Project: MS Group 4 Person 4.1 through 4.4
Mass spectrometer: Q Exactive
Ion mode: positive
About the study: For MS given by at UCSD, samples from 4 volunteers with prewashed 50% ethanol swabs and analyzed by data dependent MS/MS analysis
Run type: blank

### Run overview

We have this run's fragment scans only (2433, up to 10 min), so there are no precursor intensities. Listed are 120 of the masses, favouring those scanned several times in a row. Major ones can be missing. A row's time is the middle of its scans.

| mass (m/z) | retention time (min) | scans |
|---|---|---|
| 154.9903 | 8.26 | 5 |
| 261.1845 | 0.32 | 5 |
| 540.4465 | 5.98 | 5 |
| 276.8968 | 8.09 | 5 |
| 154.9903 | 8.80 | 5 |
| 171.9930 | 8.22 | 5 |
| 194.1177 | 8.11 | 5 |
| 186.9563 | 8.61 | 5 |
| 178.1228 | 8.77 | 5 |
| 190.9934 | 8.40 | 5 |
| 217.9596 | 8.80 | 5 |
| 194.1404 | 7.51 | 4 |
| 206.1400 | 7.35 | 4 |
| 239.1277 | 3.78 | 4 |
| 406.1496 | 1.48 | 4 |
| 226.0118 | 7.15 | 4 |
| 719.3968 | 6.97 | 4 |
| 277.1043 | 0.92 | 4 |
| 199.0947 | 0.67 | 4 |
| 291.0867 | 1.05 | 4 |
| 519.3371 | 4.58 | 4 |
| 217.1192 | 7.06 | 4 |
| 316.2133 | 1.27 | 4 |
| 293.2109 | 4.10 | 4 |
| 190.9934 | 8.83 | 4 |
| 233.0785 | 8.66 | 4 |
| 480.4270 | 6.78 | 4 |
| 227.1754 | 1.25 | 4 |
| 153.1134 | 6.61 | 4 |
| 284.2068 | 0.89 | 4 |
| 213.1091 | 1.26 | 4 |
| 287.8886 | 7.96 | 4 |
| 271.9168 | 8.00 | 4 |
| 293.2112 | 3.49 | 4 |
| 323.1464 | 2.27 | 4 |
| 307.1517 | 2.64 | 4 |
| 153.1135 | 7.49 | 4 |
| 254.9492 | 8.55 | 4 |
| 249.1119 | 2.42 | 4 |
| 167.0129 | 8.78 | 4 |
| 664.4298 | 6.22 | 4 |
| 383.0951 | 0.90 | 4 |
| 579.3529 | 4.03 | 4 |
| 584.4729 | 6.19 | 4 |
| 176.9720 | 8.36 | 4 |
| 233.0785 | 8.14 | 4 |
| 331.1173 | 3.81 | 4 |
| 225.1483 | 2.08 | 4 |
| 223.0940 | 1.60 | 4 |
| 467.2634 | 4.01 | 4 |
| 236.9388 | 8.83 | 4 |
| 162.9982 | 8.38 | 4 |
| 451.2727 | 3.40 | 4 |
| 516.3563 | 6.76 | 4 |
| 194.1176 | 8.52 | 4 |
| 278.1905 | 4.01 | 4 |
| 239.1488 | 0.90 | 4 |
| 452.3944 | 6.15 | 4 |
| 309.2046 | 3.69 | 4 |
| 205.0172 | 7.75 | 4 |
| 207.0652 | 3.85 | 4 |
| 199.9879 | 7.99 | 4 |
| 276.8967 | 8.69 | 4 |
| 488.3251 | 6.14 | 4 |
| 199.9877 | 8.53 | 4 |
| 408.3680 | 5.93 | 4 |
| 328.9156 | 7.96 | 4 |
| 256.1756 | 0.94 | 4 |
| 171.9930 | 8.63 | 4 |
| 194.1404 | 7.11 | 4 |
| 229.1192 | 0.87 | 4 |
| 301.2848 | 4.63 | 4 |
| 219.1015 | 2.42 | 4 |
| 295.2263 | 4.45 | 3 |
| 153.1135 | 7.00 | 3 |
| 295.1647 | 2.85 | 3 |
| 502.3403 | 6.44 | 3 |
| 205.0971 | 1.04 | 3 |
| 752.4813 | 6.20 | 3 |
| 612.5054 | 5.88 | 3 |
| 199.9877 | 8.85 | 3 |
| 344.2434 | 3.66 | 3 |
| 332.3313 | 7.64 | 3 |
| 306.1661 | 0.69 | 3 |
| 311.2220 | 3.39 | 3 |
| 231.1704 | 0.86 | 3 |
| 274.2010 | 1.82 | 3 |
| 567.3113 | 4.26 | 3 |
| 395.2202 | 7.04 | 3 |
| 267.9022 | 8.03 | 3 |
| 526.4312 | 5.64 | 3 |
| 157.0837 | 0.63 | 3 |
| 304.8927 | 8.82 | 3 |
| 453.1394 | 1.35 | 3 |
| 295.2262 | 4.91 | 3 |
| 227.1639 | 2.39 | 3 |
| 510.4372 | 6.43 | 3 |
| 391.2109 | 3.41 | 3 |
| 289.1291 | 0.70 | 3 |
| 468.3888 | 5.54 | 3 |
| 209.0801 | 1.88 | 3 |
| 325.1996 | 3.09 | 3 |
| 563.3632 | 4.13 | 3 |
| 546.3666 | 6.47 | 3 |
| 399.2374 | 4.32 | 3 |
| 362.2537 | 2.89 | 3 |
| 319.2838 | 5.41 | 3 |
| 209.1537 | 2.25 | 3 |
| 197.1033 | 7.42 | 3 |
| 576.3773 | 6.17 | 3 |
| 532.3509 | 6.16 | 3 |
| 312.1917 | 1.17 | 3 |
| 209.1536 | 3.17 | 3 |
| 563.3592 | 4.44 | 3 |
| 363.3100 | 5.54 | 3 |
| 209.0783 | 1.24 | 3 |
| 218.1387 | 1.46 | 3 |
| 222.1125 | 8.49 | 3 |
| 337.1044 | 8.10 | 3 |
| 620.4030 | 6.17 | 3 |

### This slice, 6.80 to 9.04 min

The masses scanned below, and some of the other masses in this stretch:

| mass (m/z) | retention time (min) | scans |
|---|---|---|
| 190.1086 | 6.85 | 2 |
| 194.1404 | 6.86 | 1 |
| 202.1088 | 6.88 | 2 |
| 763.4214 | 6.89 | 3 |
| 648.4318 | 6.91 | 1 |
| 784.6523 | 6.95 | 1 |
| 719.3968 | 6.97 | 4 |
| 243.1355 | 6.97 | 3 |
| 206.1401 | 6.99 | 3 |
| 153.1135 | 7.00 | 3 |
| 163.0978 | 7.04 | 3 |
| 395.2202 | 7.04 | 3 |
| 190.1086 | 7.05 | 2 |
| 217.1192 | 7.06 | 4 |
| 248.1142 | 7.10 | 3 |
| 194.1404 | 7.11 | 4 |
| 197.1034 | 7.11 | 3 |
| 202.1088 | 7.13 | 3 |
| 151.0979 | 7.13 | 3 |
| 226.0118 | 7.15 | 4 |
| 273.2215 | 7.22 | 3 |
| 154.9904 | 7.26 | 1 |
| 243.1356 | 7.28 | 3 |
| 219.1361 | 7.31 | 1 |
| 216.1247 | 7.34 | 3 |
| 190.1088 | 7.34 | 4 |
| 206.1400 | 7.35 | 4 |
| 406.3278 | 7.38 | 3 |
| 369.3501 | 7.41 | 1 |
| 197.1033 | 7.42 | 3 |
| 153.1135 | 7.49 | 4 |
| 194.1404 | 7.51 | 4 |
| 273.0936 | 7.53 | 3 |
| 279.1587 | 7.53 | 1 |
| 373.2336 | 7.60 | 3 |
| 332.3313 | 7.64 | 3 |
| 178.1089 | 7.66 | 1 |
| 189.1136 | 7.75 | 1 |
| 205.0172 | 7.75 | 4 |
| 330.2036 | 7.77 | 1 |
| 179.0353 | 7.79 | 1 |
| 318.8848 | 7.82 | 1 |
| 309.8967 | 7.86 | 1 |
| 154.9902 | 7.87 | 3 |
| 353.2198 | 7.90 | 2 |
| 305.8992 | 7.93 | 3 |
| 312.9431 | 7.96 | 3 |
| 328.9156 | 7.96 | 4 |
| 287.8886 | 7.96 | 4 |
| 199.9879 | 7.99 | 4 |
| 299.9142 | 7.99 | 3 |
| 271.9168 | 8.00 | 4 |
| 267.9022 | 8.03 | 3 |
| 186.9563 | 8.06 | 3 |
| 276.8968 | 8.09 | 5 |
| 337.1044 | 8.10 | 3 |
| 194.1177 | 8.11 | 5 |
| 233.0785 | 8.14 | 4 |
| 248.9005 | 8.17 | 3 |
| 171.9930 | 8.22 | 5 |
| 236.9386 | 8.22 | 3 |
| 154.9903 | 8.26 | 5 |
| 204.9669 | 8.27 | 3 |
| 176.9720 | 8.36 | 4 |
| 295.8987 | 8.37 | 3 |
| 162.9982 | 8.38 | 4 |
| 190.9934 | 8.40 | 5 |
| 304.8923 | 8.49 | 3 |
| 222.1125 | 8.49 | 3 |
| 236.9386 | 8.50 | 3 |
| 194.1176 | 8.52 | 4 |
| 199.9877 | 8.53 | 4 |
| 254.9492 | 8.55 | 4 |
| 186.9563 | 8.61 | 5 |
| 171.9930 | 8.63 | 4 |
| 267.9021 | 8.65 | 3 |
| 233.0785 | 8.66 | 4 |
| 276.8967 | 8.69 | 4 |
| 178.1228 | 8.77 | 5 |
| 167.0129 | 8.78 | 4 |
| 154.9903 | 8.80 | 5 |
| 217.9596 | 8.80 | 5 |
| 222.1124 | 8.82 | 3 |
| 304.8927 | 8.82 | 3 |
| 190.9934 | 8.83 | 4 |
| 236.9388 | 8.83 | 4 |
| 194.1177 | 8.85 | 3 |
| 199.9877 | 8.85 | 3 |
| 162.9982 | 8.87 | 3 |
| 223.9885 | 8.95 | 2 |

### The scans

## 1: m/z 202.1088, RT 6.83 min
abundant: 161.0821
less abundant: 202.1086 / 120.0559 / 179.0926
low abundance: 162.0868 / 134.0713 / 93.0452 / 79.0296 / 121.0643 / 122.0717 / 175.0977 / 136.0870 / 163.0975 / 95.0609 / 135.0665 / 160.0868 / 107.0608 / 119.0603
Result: The ion is C10H12N5+. (p = 0.99).
Peaks: 202.1086: C10H12N5+ (precursor); 161.0821: C8H9N4+ (loss of C2H3N); 134.0713: C7H8N3+ (loss of C3H4N2); 120.0559: C6H6N3+ (loss of C4H6N2); 93.0452: C5H5N2+; 79.0296: C4H3N2+

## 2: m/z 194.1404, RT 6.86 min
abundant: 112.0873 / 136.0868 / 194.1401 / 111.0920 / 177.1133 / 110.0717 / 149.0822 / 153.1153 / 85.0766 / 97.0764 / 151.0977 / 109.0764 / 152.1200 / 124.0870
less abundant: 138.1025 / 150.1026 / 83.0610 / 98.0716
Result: The ion is C9H16N5+. (p = 0.99).
Peaks: 194.1401: C9H16N5+ (precursor); 151.0977: C7H11N4+ (loss of C2H5N); 150.1026: C8H12N3+ (loss of CH4N2); 149.0822: C7H9N4+ (loss of C2H7N); 138.1025: C7H12N3+ (loss of C2H4N2); 136.0868: C7H10N3+ (loss of C2H6N2); 124.0870: C6H10N3+ (loss of C3H6N2); 112.0873: C5H10N3+ (loss of C4H6N2); 111.0920: C6H11N2+ (loss of C3H5N3); 110.0717: C5H8N3+ (loss of C4H8N2); 109.0764: C6H9N2+ (loss of C3H7N3); 98.0716: C4H8N3+ (loss of C5H8N2); 97.0764: C5H9N2+ (loss of C4H7N3); 85.0766: C4H9N2+; 83.0610: C4H7N2+

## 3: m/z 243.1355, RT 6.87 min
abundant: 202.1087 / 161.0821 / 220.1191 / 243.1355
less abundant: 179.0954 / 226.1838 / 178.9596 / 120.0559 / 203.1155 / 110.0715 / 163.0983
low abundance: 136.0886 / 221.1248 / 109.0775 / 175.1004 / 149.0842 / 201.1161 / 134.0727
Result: The ion is C12H15N6+. Another ion of the same compound would help confirm this. (p = 0.97).
Peaks: 243.1355: C12H15N6+ (precursor); 202.1087: C10H12N5+ (loss of C2H3N); 163.0983: C8H11N4+ (loss of C4H4N2); 161.0821: C8H9N4+ (loss of C4H6N2); 120.0559: C6H6N3+; 110.0715: C5H8N3+

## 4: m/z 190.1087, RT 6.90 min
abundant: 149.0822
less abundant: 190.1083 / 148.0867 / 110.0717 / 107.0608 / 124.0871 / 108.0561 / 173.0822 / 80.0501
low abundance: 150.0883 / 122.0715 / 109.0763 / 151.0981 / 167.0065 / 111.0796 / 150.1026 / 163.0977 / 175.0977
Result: The ion is C9H12N5+. (p = 0.97).
Peaks: 190.1083: C9H12N5+ (precursor); 173.0822: C9H9N4+ (loss of NH3); 163.0977: C8H11N4+ (loss of HCN); 151.0981: C7H11N4+ (loss of C2HN); 150.1026: C8H12N3+ (loss of CN2); 149.0822: C7H9N4+ (loss of C2H3N); 148.0867: C8H10N3+ (loss of CH2N2); 124.0871: C6H10N3+ (loss of C3H2N2); 122.0715: C6H8N3+ (loss of C3H4N2); 110.0717: C5H8N3+ (loss of C4H4N2); 109.0763: C6H9N2+ (loss of C3H3N3); 108.0561: C5H6N3+ (loss of C4H6N2); 107.0608: C6H7N2+ (loss of C3H5N3); 80.0501: C5H6N+

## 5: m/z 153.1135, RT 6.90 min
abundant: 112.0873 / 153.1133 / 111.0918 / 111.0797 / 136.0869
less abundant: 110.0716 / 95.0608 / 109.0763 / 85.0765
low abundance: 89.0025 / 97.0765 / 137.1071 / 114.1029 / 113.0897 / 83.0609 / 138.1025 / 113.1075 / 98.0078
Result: The ion is C7H13N4+. (p = 1.00).
Peaks: 153.1133: C7H13N4+ (precursor); 136.0869: C7H10N3+ (loss of NH3); 114.1029: C5H12N3+ (loss of C2HN); 112.0873: C5H10N3+ (loss of C2H3N); 111.0918: C6H11N2+ (loss of CH2N2); 110.0716: C5H8N3+ (loss of C2H5N); 109.0763: C6H9N2+ (loss of CH4N2); 97.0765: C5H9N2+ (loss of C2H4N2); 95.0608: C5H7N2+ (loss of C2H6N2); 85.0765: C4H9N2+ (loss of C3H4N2); 83.0609: C4H7N2+ (loss of C3H6N2)

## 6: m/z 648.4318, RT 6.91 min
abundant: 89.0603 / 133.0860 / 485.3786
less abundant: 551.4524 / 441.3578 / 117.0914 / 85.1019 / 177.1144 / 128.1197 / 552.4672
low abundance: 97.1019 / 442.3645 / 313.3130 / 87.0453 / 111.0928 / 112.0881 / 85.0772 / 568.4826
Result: Likely formula C30H62O11S ([M+NH4]+, ion C30H66NO11S+). (p = 0.75).
Peaks: 551.4524: C30H63O8+ (loss of H3NO3S); 177.1144: C11H15NO+•; 133.0860: C6H13O3+; 117.0914: C6H13O2+; 97.1019: C7H13+; 89.0603: C4H9O2+; 85.1019: C6H13+
Structure candidates for C30H62O11S [M+NH4]+, most likely first: CCCCCCCCCCCCCCCCOCCOCCOCCOCCOCCOCCOCCOS(=O)(=O)O, p=0.50; something else, p=0.50

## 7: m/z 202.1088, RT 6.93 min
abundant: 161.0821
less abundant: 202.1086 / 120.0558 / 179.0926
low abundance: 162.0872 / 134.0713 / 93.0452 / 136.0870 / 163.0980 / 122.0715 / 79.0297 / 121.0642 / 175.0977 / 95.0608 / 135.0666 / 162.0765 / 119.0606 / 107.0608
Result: The ion is C10H12N5+. (p = 0.99).
Peaks: 202.1086: C10H12N5+ (precursor); 175.0977: C9H11N4+ (loss of HCN); 163.0980: C8H11N4+ (loss of C2HN); 161.0821: C8H9N4+ (loss of C2H3N); 136.0870: C7H10N3+ (loss of C3H2N2); 134.0713: C7H8N3+ (loss of C3H4N2); 122.0715: C6H8N3+ (loss of C4H4N2); 120.0558: C6H6N3+ (loss of C4H6N2); 93.0452: C5H5N2+; 79.0297: C4H3N2+

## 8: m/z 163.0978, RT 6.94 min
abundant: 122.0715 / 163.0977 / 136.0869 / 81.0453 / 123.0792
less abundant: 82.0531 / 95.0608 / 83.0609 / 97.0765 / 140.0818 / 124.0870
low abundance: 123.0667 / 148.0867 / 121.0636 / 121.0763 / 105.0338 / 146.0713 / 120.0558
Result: The ion is C8H11N4+. (p = 1.00).
Peaks: 163.0977: C8H11N4+ (precursor); 146.0713: C8H8N3+ (loss of NH3); 136.0869: C7H10N3+ (loss of HCN); 124.0870: C6H10N3+ (loss of C2HN); 123.0792: C6H9N3+•; 123.0667: C5H7N4+ (loss of C3H4); 122.0715: C6H8N3+ (loss of C2H3N); 121.0763: C7H9N2+ (loss of CH2N2); 120.0558: C6H6N3+ (loss of C2H5N); 97.0765: C5H9N2+ (loss of C3H2N2); 95.0608: C5H7N2+ (loss of C3H4N2); 83.0609: C4H7N2+ (loss of C4H4N2); 81.0453: C4H5N2+ (loss of C4H6N2)

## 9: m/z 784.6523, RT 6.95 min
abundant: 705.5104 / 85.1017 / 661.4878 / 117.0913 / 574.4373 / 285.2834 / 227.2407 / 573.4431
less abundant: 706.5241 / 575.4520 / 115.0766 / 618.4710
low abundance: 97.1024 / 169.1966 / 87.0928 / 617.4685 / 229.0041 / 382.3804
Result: Fragments with one fitting formula: 117.0913 C6H13O2+, 85.1017 C6H13+.

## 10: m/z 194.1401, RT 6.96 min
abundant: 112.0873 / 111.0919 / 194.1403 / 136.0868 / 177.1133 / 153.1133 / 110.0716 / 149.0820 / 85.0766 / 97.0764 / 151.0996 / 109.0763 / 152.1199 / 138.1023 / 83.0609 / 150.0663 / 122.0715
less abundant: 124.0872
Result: The ion is C9H16N5+. (p = 0.99).
Peaks: 194.1403: C9H16N5+ (precursor); 153.1133: C7H13N4+ (loss of C2H3N); 149.0820: C7H9N4+ (loss of C2H7N); 138.1023: C7H12N3+ (loss of C2H4N2); 136.0868: C7H10N3+ (loss of C2H6N2); 124.0872: C6H10N3+ (loss of C3H6N2); 122.0715: C6H8N3+ (loss of C3H8N2); 112.0873: C5H10N3+ (loss of C4H6N2); 111.0919: C6H11N2+ (loss of C3H5N3); 110.0716: C5H8N3+ (loss of C4H8N2); 109.0763: C6H9N2+ (loss of C3H7N3); 97.0764: C5H9N2+ (loss of C4H7N3); 85.0766: C4H9N2+; 83.0609: C4H7N2+

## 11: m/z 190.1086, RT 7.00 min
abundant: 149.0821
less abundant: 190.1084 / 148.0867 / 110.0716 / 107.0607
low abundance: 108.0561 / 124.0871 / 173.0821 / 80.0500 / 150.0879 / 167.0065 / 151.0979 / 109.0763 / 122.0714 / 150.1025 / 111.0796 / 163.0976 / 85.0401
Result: The ion is C9H12N5+. (p = 0.97).
Peaks: 190.1084: C9H12N5+ (precursor); 173.0821: C9H9N4+ (loss of NH3); 163.0976: C8H11N4+ (loss of HCN); 151.0979: C7H11N4+ (loss of C2HN); 150.1025: C8H12N3+ (loss of CN2); 149.0821: C7H9N4+ (loss of C2H3N); 148.0867: C8H10N3+ (loss of CH2N2); 124.0871: C6H10N3+ (loss of C3H2N2); 122.0714: C6H8N3+ (loss of C3H4N2); 110.0716: C5H8N3+ (loss of C4H4N2); 109.0763: C6H9N2+ (loss of C3H3N3); 108.0561: C5H6N3+ (loss of C4H6N2); 107.0607: C6H7N2+ (loss of C3H5N3); 80.0500: C5H6N+

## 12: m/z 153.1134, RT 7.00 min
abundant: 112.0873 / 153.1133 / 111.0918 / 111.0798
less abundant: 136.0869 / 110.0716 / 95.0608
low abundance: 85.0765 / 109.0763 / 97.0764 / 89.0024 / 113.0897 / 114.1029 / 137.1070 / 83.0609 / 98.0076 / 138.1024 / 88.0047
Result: The ion is C7H13N4+. (p = 1.00).
Peaks: 153.1133: C7H13N4+ (precursor); 136.0869: C7H10N3+ (loss of NH3); 114.1029: C5H12N3+ (loss of C2HN); 112.0873: C5H10N3+ (loss of C2H3N); 111.0918: C6H11N2+ (loss of CH2N2); 110.0716: C5H8N3+ (loss of C2H5N); 109.0763: C6H9N2+ (loss of CH4N2); 97.0764: C5H9N2+ (loss of C2H4N2); 95.0608: C5H7N2+ (loss of C2H6N2); 85.0765: C4H9N2+ (loss of C3H4N2); 83.0609: C4H7N2+ (loss of C3H6N2)

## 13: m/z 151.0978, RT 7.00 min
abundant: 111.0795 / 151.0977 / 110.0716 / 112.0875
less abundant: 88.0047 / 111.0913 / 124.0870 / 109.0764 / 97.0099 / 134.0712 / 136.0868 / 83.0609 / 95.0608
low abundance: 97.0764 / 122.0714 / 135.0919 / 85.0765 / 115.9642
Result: The ion is C7H11N4+. May be an in-source fragment. (p = 0.99).
Peaks: 151.0977: C7H11N4+ (precursor); 134.0712: C7H8N3+ (loss of NH3); 124.0870: C6H10N3+ (loss of HCN); 122.0714: C6H8N3+ (loss of CH3N); 112.0875: C5H10N3+ (loss of C2HN); 111.0913: C6H11N2+ (loss of CN2); 110.0716: C5H8N3+ (loss of C2H3N); 109.0764: C6H9N2+ (loss of CH2N2); 97.0764: C5H9N2+ (loss of C2H2N2); 95.0608: C5H7N2+ (loss of C2H4N2); 85.0765: C4H9N2+ (loss of C3H2N2); 83.0609: C4H7N2+ (loss of C3H4N2)

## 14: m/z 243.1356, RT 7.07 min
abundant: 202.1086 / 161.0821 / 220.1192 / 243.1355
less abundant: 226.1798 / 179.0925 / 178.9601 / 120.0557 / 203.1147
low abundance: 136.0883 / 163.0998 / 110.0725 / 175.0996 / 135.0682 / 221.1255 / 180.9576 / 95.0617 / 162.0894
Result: The ion is C12H15N6+. Another ion of the same compound would help confirm this. (p = 0.97).
Peaks: 243.1355: C12H15N6+ (precursor); 202.1086: C10H12N5+ (loss of C2H3N); 161.0821: C8H9N4+ (loss of C4H6N2); 120.0557: C6H6N3+

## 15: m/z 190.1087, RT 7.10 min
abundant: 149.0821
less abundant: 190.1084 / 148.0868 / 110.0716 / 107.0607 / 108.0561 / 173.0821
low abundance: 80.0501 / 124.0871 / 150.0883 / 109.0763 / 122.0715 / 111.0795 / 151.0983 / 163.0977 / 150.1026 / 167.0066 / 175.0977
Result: The ion is C9H12N5+. (p = 0.97).
Peaks: 190.1084: C9H12N5+ (precursor); 173.0821: C9H9N4+ (loss of NH3); 163.0977: C8H11N4+ (loss of HCN); 151.0983: C7H11N4+ (loss of C2HN); 150.1026: C8H12N3+ (loss of CN2); 149.0821: C7H9N4+ (loss of C2H3N); 148.0868: C8H10N3+ (loss of CH2N2); 124.0871: C6H10N3+ (loss of C3H2N2); 122.0715: C6H8N3+ (loss of C3H4N2); 110.0716: C5H8N3+ (loss of C4H4N2); 109.0763: C6H9N2+ (loss of C3H3N3); 108.0561: C5H6N3+ (loss of C4H6N2); 107.0607: C6H7N2+ (loss of C3H5N3); 80.0501: C5H6N+

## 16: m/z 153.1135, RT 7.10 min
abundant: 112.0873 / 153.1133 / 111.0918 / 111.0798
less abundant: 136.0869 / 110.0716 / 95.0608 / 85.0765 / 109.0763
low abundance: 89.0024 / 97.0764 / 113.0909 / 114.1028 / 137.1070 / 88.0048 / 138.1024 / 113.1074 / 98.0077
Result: The ion is C7H13N4+. (p = 1.00).
Peaks: 153.1133: C7H13N4+ (precursor); 136.0869: C7H10N3+ (loss of NH3); 114.1028: C5H12N3+ (loss of C2HN); 113.1074: C6H13N2+ (loss of CN2); 112.0873: C5H10N3+ (loss of C2H3N); 111.0918: C6H11N2+ (loss of CH2N2); 110.0716: C5H8N3+ (loss of C2H5N); 109.0763: C6H9N2+ (loss of CH4N2); 97.0764: C5H9N2+ (loss of C2H4N2); 95.0608: C5H7N2+ (loss of C2H6N2); 85.0765: C4H9N2+ (loss of C3H4N2)

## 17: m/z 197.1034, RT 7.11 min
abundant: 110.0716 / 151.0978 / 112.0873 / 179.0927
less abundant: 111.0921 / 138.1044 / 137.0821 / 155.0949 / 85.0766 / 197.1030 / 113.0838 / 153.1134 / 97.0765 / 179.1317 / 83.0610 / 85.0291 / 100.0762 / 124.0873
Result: Likely formula C8H12N4O2 ([M+H]+, ion C8H13N4O2+). (p = 0.85).
Peaks: 197.1030: C8H13N4O2+ (precursor); 179.0927: C8H11N4O+ (loss of H2O); 153.1134: C7H13N4+ (loss of CO2); 151.0978: C7H11N4+ (loss of CH2O2); 137.0821: C6H9N4+ (loss of C2H4O2); 124.0873: C6H10N3+ (loss of C2H3NO2); 112.0873: C5H10N3+ (loss of C3H3NO2); 111.0921: C6H11N2+ (loss of C2H2N2O2); 110.0716: C5H8N3+ (loss of C3H5NO2); 100.0762: C5H10NO+ (loss of C3H3N3O); 97.0765: C5H9N2+; 85.0766: C4H9N2+; 85.0291: C4H5O2+; 83.0610: C4H7N2+
Structure candidates for C8H12N4O2 [M+H]+, most likely first: 2-acetamido-3-(1H-imidazol-5-yl)propanamide, CC(=O)NC(Cc1cnc[nH]1)C(N)=O, p=0.09; N-acetyl-2-amino-3-(1H-imidazol-5-yl)propanamide, CC(=O)NC(=O)C(N)Cc1cnc[nH]1, p=0.06; CC(=N)NC(Cc1cnc[nH]1)C(=O)O (in silico), p=0.03; something else, p=0.82

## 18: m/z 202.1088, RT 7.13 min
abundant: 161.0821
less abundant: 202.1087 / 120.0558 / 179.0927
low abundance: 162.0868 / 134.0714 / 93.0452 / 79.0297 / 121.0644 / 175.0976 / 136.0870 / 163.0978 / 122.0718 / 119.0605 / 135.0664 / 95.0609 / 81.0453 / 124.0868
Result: The ion is C10H12N5+. (p = 0.99).
Peaks: 202.1087: C10H12N5+ (precursor); 161.0821: C8H9N4+ (loss of C2H3N); 134.0714: C7H8N3+ (loss of C3H4N2); 120.0558: C6H6N3+ (loss of C4H6N2); 93.0452: C5H5N2+; 79.0297: C4H3N2+

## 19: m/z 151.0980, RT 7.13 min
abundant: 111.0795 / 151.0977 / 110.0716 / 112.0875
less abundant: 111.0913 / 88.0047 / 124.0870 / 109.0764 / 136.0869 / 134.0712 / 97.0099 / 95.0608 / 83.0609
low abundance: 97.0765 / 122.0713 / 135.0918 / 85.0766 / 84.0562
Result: The ion is C7H11N4+. May be an in-source fragment. (p = 0.99).
Peaks: 151.0977: C7H11N4+ (precursor); 134.0712: C7H8N3+ (loss of NH3); 124.0870: C6H10N3+ (loss of HCN); 122.0713: C6H8N3+ (loss of CH3N); 112.0875: C5H10N3+ (loss of C2HN); 111.0913: C6H11N2+ (loss of CN2); 110.0716: C5H8N3+ (loss of C2H3N); 109.0764: C6H9N2+ (loss of CH2N2); 97.0765: C5H9N2+ (loss of C2H2N2); 95.0608: C5H7N2+ (loss of C2H4N2); 85.0766: C4H9N2+ (loss of C3H2N2); 84.0562: C3H6N3+ (loss of C4H5N); 83.0609: C4H7N2+ (loss of C3H4N2)

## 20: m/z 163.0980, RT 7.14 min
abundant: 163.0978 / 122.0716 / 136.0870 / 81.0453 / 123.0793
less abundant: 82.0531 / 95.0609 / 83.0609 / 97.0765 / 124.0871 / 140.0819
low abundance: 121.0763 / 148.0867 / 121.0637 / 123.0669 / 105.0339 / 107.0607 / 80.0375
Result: The ion is C8H11N4+. (p = 1.00).
Peaks: 163.0978: C8H11N4+ (precursor); 136.0870: C7H10N3+ (loss of HCN); 124.0871: C6H10N3+ (loss of C2HN); 123.0793: C6H9N3+•; 123.0669: C5H7N4+ (loss of C3H4); 122.0716: C6H8N3+ (loss of C2H3N); 121.0763: C7H9N2+ (loss of CH2N2); 107.0607: C6H7N2+ (loss of C2H4N2); 97.0765: C5H9N2+ (loss of C3H2N2); 95.0609: C5H7N2+ (loss of C3H4N2); 83.0609: C4H7N2+ (loss of C4H4N2); 81.0453: C4H5N2+ (loss of C4H6N2)

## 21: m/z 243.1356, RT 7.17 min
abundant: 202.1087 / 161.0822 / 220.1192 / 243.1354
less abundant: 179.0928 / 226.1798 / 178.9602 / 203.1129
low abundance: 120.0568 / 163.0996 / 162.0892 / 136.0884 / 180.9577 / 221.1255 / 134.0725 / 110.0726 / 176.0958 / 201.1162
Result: The ion is C12H15N6+. Another ion of the same compound would help confirm this. (p = 0.97).
Peaks: 243.1354: C12H15N6+ (precursor); 202.1087: C10H12N5+ (loss of C2H3N); 161.0822: C8H9N4+ (loss of C4H6N2)

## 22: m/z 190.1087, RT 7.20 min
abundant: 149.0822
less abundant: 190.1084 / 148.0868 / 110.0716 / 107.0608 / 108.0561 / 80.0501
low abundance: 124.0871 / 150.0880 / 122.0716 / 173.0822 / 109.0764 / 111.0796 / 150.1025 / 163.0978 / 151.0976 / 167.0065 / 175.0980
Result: The ion is C9H12N5+. (p = 0.97).
Peaks: 190.1084: C9H12N5+ (precursor); 173.0822: C9H9N4+ (loss of NH3); 163.0978: C8H11N4+ (loss of HCN); 151.0976: C7H11N4+ (loss of C2HN); 150.1025: C8H12N3+ (loss of CN2); 149.0822: C7H9N4+ (loss of C2H3N); 148.0868: C8H10N3+ (loss of CH2N2); 124.0871: C6H10N3+ (loss of C3H2N2); 122.0716: C6H8N3+ (loss of C3H4N2); 110.0716: C5H8N3+ (loss of C4H4N2); 109.0764: C6H9N2+ (loss of C3H3N3); 108.0561: C5H6N3+ (loss of C4H6N2); 107.0608: C6H7N2+ (loss of C3H5N3); 80.0501: C5H6N+

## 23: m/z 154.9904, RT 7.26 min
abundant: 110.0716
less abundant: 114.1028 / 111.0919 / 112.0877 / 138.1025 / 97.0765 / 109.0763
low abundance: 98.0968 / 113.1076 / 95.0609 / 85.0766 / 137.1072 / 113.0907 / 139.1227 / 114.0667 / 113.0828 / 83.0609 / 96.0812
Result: No annotation.

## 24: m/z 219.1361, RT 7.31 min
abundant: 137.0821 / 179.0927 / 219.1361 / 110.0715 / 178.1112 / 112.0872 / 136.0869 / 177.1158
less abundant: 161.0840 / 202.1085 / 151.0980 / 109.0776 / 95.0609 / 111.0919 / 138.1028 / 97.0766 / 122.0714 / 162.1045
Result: The ion is C10H15N6+. (p = 0.97).
Peaks: 219.1361: C10H15N6+ (precursor); 202.1085: C10H12N5+ (loss of NH3); 151.0980: C7H11N4+ (loss of C3H4N2); 138.1028: C7H12N3+ (loss of C3H3N3); 137.0821: C6H9N4+ (loss of C4H6N2); 136.0869: C7H10N3+ (loss of C3H5N3); 122.0714: C6H8N3+ (loss of C4H7N3); 112.0872: C5H10N3+; 111.0919: C6H11N2+; 110.0715: C5H8N3+; 97.0766: C5H9N2+; 95.0609: C5H7N2+

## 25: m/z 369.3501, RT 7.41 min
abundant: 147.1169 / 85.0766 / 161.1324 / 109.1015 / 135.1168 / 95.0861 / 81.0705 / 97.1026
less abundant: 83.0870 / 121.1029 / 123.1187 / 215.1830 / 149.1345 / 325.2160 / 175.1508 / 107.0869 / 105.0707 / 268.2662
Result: Fragments with one fitting formula: 161.1324 C12H17+, 147.1169 C11H15+, 135.1168 C10H15+, 109.1015 C8H13+, 105.0707 C8H9+, 95.0861 C7H11+, 85.0766 C4H9N2+, 81.0705 C6H9+.

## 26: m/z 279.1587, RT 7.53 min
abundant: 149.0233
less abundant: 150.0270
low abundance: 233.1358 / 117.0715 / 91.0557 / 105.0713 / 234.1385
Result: Likely formula C16H22O4 ([M+H]+, ion C16H23O4+). (p = 1.00).
Peaks: 149.0233: C8H5O3+

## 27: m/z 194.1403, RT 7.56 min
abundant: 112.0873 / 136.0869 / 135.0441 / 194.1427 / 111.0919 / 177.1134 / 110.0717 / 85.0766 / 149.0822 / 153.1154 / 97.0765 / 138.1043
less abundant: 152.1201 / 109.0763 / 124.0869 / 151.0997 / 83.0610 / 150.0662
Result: The ion is C9H16N5+. (p = 0.99).
Peaks: 149.0822: C7H9N4+ (loss of C2H7N); 136.0869: C7H10N3+ (loss of C2H6N2); 124.0869: C6H10N3+ (loss of C3H6N2); 112.0873: C5H10N3+ (loss of C4H6N2); 111.0919: C6H11N2+ (loss of C3H5N3); 110.0717: C5H8N3+ (loss of C4H8N2); 109.0763: C6H9N2+ (loss of C3H7N3); 97.0765: C5H9N2+ (loss of C4H7N3); 85.0766: C4H9N2+; 83.0610: C4H7N2+

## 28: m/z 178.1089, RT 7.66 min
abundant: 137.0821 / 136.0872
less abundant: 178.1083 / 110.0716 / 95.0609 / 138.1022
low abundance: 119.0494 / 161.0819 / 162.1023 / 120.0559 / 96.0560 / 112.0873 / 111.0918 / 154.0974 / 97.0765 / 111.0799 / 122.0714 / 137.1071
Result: The ion is C8H12N5+. (p = 1.00).
Peaks: 178.1083: C8H12N5+ (precursor); 161.0819: C8H9N4+ (loss of NH3); 138.1022: C7H12N3+ (loss of CN2); 137.0821: C6H9N4+ (loss of C2H3N); 136.0872: C7H10N3+ (loss of CH2N2); 122.0714: C6H8N3+ (loss of C2H4N2); 120.0559: C6H6N3+ (loss of C2H6N2); 112.0873: C5H10N3+ (loss of C3H2N2); 111.0918: C6H11N2+ (loss of C2HN3); 110.0716: C5H8N3+ (loss of C3H4N2); 97.0765: C5H9N2+ (loss of C3H3N3); 96.0560: C4H6N3+ (loss of C4H6N2); 95.0609: C5H7N2+ (loss of C3H5N3)

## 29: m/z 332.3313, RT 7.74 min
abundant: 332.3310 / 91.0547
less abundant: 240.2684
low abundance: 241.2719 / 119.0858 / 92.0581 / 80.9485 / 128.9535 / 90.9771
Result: [M]+ of C23H42N; probably Benzyl-dimethyl-tetradecylammonium, CCCCCCCCCCCCCC[N+](C)(C)Cc1ccccc1 or a near isomer. (p = 0.83). Likely class: Benzene and substituted derivatives.
Peaks: 332.3310: C23H42N+ (precursor); 240.2684: C16H34N+ (loss of C7H8); 119.0858: C9H11+; 91.0547: C7H7+
Structure candidates for C23H42N [M]+, most likely first: Benzyl-dimethyl-tetradecylammonium, CCCCCCCCCCCCCC[N+](C)(C)Cc1ccccc1, p=0.46; something else, p=0.54

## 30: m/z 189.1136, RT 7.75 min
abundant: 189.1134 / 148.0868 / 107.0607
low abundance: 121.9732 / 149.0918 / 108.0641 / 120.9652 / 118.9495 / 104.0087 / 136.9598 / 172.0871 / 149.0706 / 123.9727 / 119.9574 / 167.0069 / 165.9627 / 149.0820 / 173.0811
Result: The ion is C10H13N4+. (p = 1.00).
Peaks: 189.1134: C10H13N4+ (precursor); 148.0868: C8H10N3+ (loss of C2H3N); 107.0607: C6H7N2+ (loss of C4H6N2)

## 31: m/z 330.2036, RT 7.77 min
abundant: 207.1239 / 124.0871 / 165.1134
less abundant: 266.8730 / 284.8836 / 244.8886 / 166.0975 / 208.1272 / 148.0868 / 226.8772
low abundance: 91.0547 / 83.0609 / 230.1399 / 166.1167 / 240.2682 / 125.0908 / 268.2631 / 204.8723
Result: Formula candidates: C16H24N7O+ 0.14. Fragments with one fitting formula: 166.0975 C8H12N3O+, 124.0871 C6H10N3+, 91.0547 C7H7+, 83.0609 C4H7N2+.

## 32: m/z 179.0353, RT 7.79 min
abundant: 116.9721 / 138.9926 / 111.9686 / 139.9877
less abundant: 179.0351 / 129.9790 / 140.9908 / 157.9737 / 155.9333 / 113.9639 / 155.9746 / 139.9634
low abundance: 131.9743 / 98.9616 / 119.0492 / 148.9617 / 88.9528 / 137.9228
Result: Likely inorganic or metal-containing ion. (p = 0.80)

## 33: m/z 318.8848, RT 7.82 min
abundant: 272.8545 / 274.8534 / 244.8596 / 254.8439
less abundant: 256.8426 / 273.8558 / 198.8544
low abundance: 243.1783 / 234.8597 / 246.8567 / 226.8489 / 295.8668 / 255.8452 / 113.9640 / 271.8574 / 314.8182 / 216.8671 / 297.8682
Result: Likely inorganic or metal-containing ion. (p = 0.80)

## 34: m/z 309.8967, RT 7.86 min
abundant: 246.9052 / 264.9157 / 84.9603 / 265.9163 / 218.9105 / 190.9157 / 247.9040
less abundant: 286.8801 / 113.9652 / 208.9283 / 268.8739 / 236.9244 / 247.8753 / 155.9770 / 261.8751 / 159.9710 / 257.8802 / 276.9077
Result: Likely inorganic or metal-containing ion. (p = 0.80)

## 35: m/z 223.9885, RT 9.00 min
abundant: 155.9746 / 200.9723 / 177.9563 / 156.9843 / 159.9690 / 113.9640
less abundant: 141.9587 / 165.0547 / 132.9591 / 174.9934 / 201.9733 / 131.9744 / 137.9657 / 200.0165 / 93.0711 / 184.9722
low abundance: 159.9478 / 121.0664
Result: Likely inorganic or metal-containing ion. (p = 0.80)

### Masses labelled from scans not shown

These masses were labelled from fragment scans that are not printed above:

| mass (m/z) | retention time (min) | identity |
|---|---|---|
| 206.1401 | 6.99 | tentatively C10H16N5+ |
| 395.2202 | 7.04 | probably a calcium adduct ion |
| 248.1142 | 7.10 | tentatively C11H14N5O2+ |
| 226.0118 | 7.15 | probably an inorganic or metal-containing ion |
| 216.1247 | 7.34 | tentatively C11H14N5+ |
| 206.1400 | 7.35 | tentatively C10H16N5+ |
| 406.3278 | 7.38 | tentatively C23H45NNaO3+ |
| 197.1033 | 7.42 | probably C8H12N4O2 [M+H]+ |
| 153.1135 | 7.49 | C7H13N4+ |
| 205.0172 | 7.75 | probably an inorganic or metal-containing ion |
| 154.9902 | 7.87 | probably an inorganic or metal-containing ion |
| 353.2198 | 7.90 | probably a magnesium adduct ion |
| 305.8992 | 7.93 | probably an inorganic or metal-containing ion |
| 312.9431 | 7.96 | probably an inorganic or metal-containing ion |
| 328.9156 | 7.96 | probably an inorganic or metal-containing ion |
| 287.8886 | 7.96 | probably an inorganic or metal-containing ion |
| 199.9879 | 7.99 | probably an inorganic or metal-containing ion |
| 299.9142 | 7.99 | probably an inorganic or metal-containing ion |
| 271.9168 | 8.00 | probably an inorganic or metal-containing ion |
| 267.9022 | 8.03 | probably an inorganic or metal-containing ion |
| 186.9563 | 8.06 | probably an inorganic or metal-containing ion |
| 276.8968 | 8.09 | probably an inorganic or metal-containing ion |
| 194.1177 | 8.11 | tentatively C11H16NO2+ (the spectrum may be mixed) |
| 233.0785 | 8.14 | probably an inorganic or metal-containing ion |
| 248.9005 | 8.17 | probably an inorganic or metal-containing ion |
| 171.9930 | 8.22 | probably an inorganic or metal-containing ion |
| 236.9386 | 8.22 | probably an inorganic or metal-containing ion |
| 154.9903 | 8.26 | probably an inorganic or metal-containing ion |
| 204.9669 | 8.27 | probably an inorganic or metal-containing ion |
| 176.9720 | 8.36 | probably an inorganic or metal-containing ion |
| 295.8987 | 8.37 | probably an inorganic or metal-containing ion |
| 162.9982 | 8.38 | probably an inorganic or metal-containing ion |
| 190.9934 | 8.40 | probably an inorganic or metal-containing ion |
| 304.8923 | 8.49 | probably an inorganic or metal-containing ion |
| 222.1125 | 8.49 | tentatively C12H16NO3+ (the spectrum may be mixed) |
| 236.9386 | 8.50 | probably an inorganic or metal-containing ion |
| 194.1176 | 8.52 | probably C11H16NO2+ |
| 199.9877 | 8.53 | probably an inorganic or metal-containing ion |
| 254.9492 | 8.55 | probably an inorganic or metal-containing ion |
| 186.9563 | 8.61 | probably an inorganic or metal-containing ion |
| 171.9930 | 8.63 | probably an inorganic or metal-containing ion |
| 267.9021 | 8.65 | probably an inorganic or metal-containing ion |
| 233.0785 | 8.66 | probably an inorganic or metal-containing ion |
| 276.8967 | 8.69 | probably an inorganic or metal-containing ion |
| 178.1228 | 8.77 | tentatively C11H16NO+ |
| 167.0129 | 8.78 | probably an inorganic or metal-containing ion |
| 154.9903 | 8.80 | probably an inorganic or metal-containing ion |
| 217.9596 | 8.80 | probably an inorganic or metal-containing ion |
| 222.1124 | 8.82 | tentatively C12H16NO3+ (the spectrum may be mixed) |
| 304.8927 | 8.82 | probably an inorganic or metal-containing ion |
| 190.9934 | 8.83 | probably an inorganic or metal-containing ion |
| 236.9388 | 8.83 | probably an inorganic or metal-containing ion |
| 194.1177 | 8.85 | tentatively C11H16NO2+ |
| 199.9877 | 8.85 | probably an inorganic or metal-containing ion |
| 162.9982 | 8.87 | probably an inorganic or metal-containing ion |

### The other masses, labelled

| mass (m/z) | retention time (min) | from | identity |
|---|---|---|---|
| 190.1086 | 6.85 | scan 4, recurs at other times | C9H12N5+ (perhaps background, or a peak's tail) |
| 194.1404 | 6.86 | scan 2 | C9H16N5+ |
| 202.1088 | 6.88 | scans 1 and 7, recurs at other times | C10H12N5+ (perhaps background, or a peak's tail) |
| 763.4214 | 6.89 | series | probably a PEG-type polymer or detergent, in a series 44.026 Da apart in neutral mass |
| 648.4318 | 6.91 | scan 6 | probably C30H62O11S [M+NH4]+ |
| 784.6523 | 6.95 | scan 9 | not assigned |
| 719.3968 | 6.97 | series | probably a PEG-type polymer or detergent, in a series 44.026 Da apart in neutral mass |
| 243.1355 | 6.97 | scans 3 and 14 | probably C12H15N6+ |
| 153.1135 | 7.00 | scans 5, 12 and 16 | C7H13N4+ |
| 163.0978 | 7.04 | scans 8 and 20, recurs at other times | C8H11N4+ (perhaps background, or a peak's tail) |
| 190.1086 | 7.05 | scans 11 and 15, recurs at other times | C9H12N5+ (perhaps background, or a peak's tail) |
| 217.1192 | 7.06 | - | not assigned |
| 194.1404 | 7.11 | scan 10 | C9H16N5+ |
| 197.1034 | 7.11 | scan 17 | probably C8H12N4O2 [M+H]+ |
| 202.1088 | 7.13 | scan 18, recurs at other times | C10H12N5+ (perhaps background, or a peak's tail) |
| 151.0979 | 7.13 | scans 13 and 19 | C7H11N4+ |
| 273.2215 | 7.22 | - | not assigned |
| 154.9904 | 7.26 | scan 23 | not assigned |
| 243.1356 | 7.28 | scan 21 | probably C12H15N6+ |
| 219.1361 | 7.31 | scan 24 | C10H15N6+ |
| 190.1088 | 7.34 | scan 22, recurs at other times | C9H12N5+ (perhaps background, or a peak's tail) |
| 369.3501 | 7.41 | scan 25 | not assigned |
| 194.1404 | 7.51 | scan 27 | C9H16N5+ |
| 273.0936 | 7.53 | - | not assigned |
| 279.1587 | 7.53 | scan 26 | probably C16H22O4 [M+H]+ |
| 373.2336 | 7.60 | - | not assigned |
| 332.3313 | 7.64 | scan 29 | likely Benzyl-dimethyl-tetradecylammonium or an isomer, C23H42N [M]+, usually a lab contaminant |
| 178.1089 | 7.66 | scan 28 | C8H12N5+ |
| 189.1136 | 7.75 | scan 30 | C10H13N4+ |
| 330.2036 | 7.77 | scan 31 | not assigned |
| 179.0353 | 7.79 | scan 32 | probably an inorganic or metal-containing ion |
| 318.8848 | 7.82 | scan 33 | probably an inorganic or metal-containing ion |
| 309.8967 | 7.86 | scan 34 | probably an inorganic or metal-containing ion |
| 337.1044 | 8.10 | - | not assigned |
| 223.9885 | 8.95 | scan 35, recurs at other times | probably an inorganic or metal-containing ion (perhaps background, or a peak's tail) |